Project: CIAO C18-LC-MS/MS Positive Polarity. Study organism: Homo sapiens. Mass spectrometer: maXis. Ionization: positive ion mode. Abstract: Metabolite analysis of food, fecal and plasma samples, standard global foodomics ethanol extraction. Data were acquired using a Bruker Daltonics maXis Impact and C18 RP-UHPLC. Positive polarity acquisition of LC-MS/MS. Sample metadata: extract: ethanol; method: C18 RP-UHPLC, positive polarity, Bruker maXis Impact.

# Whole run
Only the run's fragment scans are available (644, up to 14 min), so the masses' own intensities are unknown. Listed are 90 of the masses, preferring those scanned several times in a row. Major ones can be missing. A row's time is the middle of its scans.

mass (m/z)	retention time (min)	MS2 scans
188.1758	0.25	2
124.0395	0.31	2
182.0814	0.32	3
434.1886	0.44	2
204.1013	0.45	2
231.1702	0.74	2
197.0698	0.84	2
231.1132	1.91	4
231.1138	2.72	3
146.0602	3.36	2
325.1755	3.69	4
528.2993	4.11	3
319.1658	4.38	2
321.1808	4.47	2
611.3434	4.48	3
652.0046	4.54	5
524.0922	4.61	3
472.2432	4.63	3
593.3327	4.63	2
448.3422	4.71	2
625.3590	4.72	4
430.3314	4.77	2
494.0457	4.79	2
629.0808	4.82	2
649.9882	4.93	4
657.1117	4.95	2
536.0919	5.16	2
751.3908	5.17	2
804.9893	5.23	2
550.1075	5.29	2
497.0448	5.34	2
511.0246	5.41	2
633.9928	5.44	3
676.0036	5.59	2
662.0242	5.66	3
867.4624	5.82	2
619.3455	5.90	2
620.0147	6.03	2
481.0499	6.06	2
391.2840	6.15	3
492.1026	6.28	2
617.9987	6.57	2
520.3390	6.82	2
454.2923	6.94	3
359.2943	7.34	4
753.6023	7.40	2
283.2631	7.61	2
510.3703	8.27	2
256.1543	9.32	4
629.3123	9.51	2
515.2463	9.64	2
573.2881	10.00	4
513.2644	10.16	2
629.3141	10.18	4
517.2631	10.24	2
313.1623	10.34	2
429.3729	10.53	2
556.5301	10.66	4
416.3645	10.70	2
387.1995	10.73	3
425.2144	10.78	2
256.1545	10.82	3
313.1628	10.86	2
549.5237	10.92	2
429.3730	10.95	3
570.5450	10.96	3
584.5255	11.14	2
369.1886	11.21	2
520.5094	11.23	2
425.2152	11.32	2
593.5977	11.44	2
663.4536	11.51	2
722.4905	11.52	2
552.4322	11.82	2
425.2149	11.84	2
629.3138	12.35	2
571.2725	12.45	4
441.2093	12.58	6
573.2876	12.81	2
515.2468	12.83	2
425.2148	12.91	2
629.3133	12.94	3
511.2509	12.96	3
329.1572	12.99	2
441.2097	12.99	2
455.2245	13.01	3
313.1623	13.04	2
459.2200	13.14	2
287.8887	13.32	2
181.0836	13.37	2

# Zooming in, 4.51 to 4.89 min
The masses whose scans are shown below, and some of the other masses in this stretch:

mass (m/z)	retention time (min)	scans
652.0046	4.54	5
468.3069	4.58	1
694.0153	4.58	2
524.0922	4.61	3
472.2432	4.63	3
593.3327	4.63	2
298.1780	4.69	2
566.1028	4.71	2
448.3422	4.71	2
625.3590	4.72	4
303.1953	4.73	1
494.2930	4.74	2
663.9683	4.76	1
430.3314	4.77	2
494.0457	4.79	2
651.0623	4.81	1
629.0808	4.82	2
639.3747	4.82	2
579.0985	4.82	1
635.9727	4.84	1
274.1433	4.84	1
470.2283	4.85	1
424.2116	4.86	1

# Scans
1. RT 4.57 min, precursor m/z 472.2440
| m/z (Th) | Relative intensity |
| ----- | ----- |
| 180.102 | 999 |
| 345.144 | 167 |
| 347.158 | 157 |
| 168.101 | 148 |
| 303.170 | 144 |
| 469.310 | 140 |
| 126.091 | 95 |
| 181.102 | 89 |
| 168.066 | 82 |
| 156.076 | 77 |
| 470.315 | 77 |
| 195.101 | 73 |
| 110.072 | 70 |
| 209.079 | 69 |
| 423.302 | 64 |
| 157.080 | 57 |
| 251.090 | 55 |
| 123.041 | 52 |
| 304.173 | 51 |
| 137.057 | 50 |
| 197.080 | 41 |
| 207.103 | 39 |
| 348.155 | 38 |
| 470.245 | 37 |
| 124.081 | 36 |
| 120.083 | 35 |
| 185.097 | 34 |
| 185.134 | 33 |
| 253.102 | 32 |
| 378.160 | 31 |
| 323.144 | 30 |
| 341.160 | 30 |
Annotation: Best ion formula, uncertain: C25H34N3O6+. (p = 0.55).
Peak assignments: 110.072 C5H8N3+; 126.091 C7H12NO+; 156.076 C6H10N3O2+; 168.066 C8H10NO3+; 168.101 C9H14NO2+; 180.102 C10H14NO2+; 181.102 C14H13+; 303.170 C17H23N2O3+; 345.144 C18H21N2O5+

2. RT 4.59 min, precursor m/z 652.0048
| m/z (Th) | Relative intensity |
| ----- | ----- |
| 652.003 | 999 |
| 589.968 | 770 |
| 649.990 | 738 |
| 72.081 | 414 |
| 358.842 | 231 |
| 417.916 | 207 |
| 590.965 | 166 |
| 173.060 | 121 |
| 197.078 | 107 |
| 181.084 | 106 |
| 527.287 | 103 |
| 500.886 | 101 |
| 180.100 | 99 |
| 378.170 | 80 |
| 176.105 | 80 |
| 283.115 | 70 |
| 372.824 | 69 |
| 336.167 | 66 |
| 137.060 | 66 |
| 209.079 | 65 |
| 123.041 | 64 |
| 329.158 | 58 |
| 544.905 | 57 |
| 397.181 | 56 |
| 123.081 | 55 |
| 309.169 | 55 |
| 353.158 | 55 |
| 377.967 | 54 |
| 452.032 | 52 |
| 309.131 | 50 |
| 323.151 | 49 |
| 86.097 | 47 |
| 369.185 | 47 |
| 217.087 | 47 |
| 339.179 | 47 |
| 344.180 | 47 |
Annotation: Best ion formula, uncertain: C21H24BrKN7O6S2+. (p = 0.54).
Peak assignments: 72.081 C4H10N+; 86.097 C5H12N+; 329.158 C12H21N6O5+; 336.167 C15H22N5O4+; 353.158 C14H21N6O5+; 589.968 C19H18BrKN7O4S2+; 590.965 C20H19BrKN5O5S2+•; 652.003 C21H24BrKN7O6S2+ (precursor)

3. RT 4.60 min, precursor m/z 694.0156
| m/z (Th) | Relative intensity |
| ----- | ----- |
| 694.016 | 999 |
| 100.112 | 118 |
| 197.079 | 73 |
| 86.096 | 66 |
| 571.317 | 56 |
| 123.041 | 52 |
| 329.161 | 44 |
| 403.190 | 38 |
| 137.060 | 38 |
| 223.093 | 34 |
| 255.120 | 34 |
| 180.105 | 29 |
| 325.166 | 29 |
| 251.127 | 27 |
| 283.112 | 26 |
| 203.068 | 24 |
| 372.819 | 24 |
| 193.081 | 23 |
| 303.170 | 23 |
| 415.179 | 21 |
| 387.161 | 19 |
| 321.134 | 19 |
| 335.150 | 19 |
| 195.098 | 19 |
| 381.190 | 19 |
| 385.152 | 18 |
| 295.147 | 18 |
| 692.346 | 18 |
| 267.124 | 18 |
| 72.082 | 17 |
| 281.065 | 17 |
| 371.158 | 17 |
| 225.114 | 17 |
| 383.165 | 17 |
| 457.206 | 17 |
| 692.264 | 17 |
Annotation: By mass alone: 100.112 C6H14N+, 86.096 C5H12N+.

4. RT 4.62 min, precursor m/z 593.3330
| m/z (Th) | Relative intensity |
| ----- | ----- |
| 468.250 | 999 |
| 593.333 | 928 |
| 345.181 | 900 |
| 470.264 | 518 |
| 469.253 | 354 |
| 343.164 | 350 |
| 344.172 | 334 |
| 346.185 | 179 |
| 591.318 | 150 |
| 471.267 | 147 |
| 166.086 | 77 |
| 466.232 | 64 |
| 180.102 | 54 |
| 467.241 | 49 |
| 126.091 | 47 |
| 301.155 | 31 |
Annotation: [M+H]+ of C33H44N4O6; best candidate, uncertain: Urobilinogen, CCC1=C(C)C(Cc2[nH]c(Cc3[nH]c(CC4NC(=O)C(C)=C4CC)c(C)c3CCC(=O)O)c(CCC(=O)O)c2C)NC1=O. (p = 0.59). Likely class: Tetrapyrroles and derivatives.
Possible structures for C33H44N4O6 [M+H]+ (probability): Urobilinogen, CCC1=C(C)C(Cc2[nH]c(Cc3[nH]c(CC4NC(=O)C(C)=C4CC)c(C)c3CCC(=O)O)c(CCC(=O)O)c2C)NC1=O 0.59; CCC=C(C)C(Cc1[nH]c(C=C2N=C(CC3NC(=O)C(C)=C3CC)C(C)=C2CCC(=O)O)c(CCC(=O)O)c1C)NC=O 0.04; CCC1=C(C)C(Cc2[nH]c(Cc3[nH]c(CC4NC(=O)C(CC)=C4C)c(C)c3CCC(=O)O)c(CCC(=O)O)c2C)NC1=O 0.04; other 0.33
Peak assignments: 126.091 C7H12NO+; 166.086 C9H12NO2+; 180.102 C10H14NO2+; 343.164 C19H23N2O4+; 344.172 C19H24N2O4+•; 345.181 C19H25N2O4+; 466.232 C26H32N3O5+; 468.250 C26H34N3O5+; 470.264 C26H36N3O5+; 593.333 C33H45N4O6+ (precursor)

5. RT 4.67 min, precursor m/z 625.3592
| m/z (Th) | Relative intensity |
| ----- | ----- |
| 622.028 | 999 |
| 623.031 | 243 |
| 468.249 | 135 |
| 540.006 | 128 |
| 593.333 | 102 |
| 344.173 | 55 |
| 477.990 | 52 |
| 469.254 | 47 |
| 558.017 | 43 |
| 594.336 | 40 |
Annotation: The ion is C34H49N4O7+. A better scan would help confirm this. Some main peaks are unassigned, so the spectrum may be mixed.

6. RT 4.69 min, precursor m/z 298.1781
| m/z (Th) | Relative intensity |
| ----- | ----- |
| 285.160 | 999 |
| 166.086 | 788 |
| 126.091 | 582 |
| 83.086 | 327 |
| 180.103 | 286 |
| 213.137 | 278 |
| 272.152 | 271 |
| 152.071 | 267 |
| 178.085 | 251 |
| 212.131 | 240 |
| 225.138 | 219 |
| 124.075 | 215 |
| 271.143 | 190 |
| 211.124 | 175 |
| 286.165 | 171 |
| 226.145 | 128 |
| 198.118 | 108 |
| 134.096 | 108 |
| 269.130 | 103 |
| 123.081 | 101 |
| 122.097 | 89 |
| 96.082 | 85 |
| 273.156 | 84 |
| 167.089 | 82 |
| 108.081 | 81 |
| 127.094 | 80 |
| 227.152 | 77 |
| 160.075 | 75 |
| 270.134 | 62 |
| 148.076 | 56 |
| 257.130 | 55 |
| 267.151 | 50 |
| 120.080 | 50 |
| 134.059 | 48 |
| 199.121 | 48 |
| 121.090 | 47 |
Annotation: By mass alone: 152.071 C8H10NO2+, 134.096 C9H12N+, 126.091 C7H12NO+, 122.097 C8H12N+, 108.081 C7H10N+, 96.082 C6H10N+, 83.086 C6H11+.

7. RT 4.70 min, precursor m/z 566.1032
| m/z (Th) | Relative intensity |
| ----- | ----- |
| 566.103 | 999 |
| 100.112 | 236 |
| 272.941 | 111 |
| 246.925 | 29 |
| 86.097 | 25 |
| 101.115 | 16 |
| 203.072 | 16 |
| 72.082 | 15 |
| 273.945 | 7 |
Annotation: By mass alone: 100.112 C6H14N+, 86.097 C5H12N+.

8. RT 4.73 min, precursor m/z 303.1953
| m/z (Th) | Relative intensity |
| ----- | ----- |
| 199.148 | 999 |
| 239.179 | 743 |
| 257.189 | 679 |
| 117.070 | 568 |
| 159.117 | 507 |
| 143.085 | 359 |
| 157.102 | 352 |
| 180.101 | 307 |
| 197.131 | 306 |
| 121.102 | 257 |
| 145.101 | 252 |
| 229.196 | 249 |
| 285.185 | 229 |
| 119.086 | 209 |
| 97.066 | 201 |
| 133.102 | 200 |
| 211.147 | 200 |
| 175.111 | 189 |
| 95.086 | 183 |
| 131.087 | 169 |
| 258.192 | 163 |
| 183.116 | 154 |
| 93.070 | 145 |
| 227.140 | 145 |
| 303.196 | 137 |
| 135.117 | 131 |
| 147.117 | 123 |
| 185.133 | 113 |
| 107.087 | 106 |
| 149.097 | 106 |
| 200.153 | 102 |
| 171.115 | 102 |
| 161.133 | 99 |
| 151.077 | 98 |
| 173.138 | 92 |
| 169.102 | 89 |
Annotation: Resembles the [M+H]+ spectrum of Quadrone (CC1(C)CC23C4COC(=O)C2CCC1C3CC4=O, m/z 249.1485); the precursor differs by +C4H6. (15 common, 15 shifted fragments) Formula C19H26O3, [M+H]+. Treat the relationship as a lead only.
Peak assignments: 93.070 C7H9+; 95.086 C7H11+; 117.070 C9H9+; 119.086 C9H11+; 121.102 C9H13+; 133.102 C10H13+; 135.117 C10H15+; 143.085 C11H11+; 145.101 C11H13+; 147.117 C11H15+; 149.097 C10H13O+; 157.102 C12H13+; 159.117 C12H15+; 161.133 C12H17+; 175.111 C12H15O+; 183.116 C14H15+; 185.133 C14H17+; 199.148 C15H19+; 211.147 C16H19+; 229.196 C17H25+; 239.179 C18H23+; 257.189 C18H25O+; 285.185 C19H25O2+; 303.196 C19H27O3+ (precursor)

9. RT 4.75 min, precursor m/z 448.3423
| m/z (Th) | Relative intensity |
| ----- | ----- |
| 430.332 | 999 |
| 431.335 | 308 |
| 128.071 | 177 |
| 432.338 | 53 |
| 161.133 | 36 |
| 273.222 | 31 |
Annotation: The ion is C27H46NO4+. (p = 1.00). Likely class: Steroids and steroid derivatives.
Peak assignments: 128.071 C6H10NO2+; 430.332 C27H44NO3+

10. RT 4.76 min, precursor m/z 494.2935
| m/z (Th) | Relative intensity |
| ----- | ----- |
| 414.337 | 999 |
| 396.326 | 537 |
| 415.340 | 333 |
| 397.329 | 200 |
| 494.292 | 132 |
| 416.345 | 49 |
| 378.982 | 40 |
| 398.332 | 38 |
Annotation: Ion C27H44NO5S+, likely [M+H]+ of C27H43NO5S; structure open. (p = 0.81).
Peak assignments: 396.326 C27H42NO+; 414.337 C27H44NO2+; 494.292 C27H44NO5S+ (precursor)

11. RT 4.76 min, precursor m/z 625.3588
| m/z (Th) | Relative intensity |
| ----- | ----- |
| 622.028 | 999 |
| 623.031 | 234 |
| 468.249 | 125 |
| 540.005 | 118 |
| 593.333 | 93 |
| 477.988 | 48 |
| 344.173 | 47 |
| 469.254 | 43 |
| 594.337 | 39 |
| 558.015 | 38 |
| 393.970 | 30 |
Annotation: The ion is C34H49N4O7+. A better scan would help confirm this. Some main peaks are unassigned, so the spectrum may be mixed.

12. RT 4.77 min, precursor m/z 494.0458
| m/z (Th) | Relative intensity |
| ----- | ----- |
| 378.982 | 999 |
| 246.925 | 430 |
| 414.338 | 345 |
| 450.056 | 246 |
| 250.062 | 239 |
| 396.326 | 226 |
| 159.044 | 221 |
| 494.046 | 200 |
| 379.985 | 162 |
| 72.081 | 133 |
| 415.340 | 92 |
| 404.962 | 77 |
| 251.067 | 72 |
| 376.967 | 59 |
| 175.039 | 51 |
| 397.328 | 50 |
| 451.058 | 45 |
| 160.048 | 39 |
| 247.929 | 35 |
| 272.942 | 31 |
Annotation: Losses from the precursor: CO2 to 450.056. By mass alone: 72.081 C4H10N+.

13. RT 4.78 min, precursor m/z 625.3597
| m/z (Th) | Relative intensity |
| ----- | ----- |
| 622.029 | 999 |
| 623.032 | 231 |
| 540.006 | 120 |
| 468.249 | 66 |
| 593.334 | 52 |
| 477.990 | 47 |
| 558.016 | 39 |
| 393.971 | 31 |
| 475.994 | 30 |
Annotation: The ion is C34H49N4O7+. A better scan would help confirm this. Some main peaks are unassigned, so the spectrum may be mixed.

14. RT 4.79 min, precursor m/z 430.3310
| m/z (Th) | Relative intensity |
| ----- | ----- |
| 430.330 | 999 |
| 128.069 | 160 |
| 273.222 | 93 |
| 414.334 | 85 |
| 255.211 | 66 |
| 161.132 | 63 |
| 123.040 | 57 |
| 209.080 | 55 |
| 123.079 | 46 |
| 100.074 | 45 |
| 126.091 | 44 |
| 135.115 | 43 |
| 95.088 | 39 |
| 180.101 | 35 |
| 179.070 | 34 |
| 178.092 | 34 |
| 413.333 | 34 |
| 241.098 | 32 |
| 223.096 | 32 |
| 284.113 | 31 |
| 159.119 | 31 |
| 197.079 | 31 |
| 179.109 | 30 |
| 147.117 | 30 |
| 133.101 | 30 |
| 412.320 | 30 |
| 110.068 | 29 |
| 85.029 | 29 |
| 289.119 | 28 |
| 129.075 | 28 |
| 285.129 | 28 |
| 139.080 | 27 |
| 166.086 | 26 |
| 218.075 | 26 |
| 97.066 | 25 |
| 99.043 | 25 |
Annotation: The ion is C27H44NO3+.

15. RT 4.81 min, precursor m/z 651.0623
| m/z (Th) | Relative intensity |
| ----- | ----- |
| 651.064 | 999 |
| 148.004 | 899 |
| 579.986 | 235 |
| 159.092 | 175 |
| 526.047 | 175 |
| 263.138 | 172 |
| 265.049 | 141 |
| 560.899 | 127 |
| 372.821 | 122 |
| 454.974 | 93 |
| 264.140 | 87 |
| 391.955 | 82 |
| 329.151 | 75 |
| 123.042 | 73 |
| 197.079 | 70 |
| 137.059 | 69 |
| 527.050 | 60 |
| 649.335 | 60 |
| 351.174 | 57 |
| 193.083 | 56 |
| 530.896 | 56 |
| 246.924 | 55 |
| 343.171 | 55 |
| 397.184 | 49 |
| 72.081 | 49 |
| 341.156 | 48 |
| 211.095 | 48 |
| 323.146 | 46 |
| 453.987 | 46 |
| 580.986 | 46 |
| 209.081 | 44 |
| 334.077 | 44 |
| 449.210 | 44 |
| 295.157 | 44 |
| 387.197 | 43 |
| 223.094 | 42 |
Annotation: By mass alone: 159.092 C10H11N2+, 72.081 C4H10N+.

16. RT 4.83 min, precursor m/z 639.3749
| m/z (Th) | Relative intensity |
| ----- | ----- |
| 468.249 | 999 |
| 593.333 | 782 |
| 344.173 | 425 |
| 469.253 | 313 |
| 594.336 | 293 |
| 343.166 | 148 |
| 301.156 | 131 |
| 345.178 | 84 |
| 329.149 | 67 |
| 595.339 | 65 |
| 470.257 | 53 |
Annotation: Ion C35H51N4O7+, likely [M+H]+ of C35H50N4O7; structure open. (p = 0.93). Likely class: Tetrapyrroles and derivatives.
Peak assignments: 301.156 C17H21N2O3+; 329.149 C18H21N2O4+; 343.166 C19H23N2O4+; 344.173 C19H24N2O4+•; 468.249 C26H34N3O5+; 593.333 C33H45N4O6+

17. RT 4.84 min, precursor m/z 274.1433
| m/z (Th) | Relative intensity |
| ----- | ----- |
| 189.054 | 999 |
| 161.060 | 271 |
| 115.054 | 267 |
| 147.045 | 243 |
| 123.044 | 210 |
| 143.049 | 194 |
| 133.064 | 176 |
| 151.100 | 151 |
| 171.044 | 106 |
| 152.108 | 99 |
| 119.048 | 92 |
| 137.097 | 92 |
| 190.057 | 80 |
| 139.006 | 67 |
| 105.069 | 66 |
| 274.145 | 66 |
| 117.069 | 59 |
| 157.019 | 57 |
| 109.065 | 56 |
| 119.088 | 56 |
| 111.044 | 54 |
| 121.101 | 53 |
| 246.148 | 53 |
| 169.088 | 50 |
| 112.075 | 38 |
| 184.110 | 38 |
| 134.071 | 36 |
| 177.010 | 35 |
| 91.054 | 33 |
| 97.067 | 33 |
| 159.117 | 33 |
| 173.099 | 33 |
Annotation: The ion is C16H20NO3+. (p = 1.00).
Peak assignments: 109.065 C7H9O+; 111.044 C6H7O2+; 115.054 C9H7+; 117.069 C9H9+; 119.048 C8H7O+; 121.101 C9H13+; 133.064 C9H9O+; 137.097 C9H13O+; 143.049 C10H7O+; 147.045 C9H7O2+; 152.108 C9H14NO+; 161.060 C10H9O2+; 171.044 C11H7O2+; 189.054 C11H9O3+; 274.145 C16H20NO3+ (precursor)

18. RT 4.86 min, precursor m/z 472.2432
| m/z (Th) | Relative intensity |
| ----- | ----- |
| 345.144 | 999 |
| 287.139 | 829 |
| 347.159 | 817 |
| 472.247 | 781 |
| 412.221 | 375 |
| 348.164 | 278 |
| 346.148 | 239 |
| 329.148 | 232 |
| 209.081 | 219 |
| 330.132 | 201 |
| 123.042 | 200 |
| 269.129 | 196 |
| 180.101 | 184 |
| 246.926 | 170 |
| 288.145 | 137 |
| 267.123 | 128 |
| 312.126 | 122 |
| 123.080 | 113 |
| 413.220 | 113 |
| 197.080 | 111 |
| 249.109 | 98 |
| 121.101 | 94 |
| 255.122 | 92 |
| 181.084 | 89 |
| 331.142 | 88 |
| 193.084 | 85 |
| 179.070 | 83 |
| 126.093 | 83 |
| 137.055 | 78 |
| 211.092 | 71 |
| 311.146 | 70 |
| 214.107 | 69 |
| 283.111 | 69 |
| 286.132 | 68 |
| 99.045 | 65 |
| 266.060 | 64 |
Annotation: Ion C25H34N3O6+, likely [M+H]+ of C25H33N3O6; structure open. A better scan would help confirm this. (p = 0.81).
Peak assignments: 99.045 C5H7O2+; 121.101 C9H13+; 179.070 C10H11O3+; 180.101 C10H14NO2+; 211.092 C6H15N2O6+; 214.107 C10H16NO4+; 249.109 C9H17N2O6+; 267.123 C14H19O5+; 269.129 C16H17N2O2+; 287.139 C16H19N2O3+; 288.145 C13H22NO6+; 345.144 C18H21N2O5+; 347.159 C18H23N2O5+; 413.220 C24H31NO5+•; 472.247 C25H34N3O6+ (precursor)

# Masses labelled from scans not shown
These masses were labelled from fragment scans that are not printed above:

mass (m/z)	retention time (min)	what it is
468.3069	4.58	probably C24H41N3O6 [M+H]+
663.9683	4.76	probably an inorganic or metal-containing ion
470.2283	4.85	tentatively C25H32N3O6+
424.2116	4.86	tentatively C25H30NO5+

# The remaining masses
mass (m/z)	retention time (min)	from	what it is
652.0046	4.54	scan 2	tentatively C21H24BrKN7O6S2+
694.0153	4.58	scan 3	no label
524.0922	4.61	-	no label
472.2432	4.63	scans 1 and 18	probably C25H33N3O6 [M+H]+
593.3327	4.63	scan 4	tentatively Urobilinogen, C33H44N4O6 [M+H]+
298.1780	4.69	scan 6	no label
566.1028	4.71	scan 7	no label
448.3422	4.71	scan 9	C27H46NO4+
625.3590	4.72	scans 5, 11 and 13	probably C34H49N4O7+ (the spectrum may be mixed)
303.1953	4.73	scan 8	probably C19H26O3 [M+H]+
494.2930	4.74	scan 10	probably C27H43NO5S [M+H]+
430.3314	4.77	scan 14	probably C27H44NO3+
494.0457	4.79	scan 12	no label
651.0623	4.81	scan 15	no label
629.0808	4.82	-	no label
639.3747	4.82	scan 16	probably C35H50N4O7 [M+H]+
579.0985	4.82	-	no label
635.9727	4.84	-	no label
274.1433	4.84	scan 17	C16H20NO3+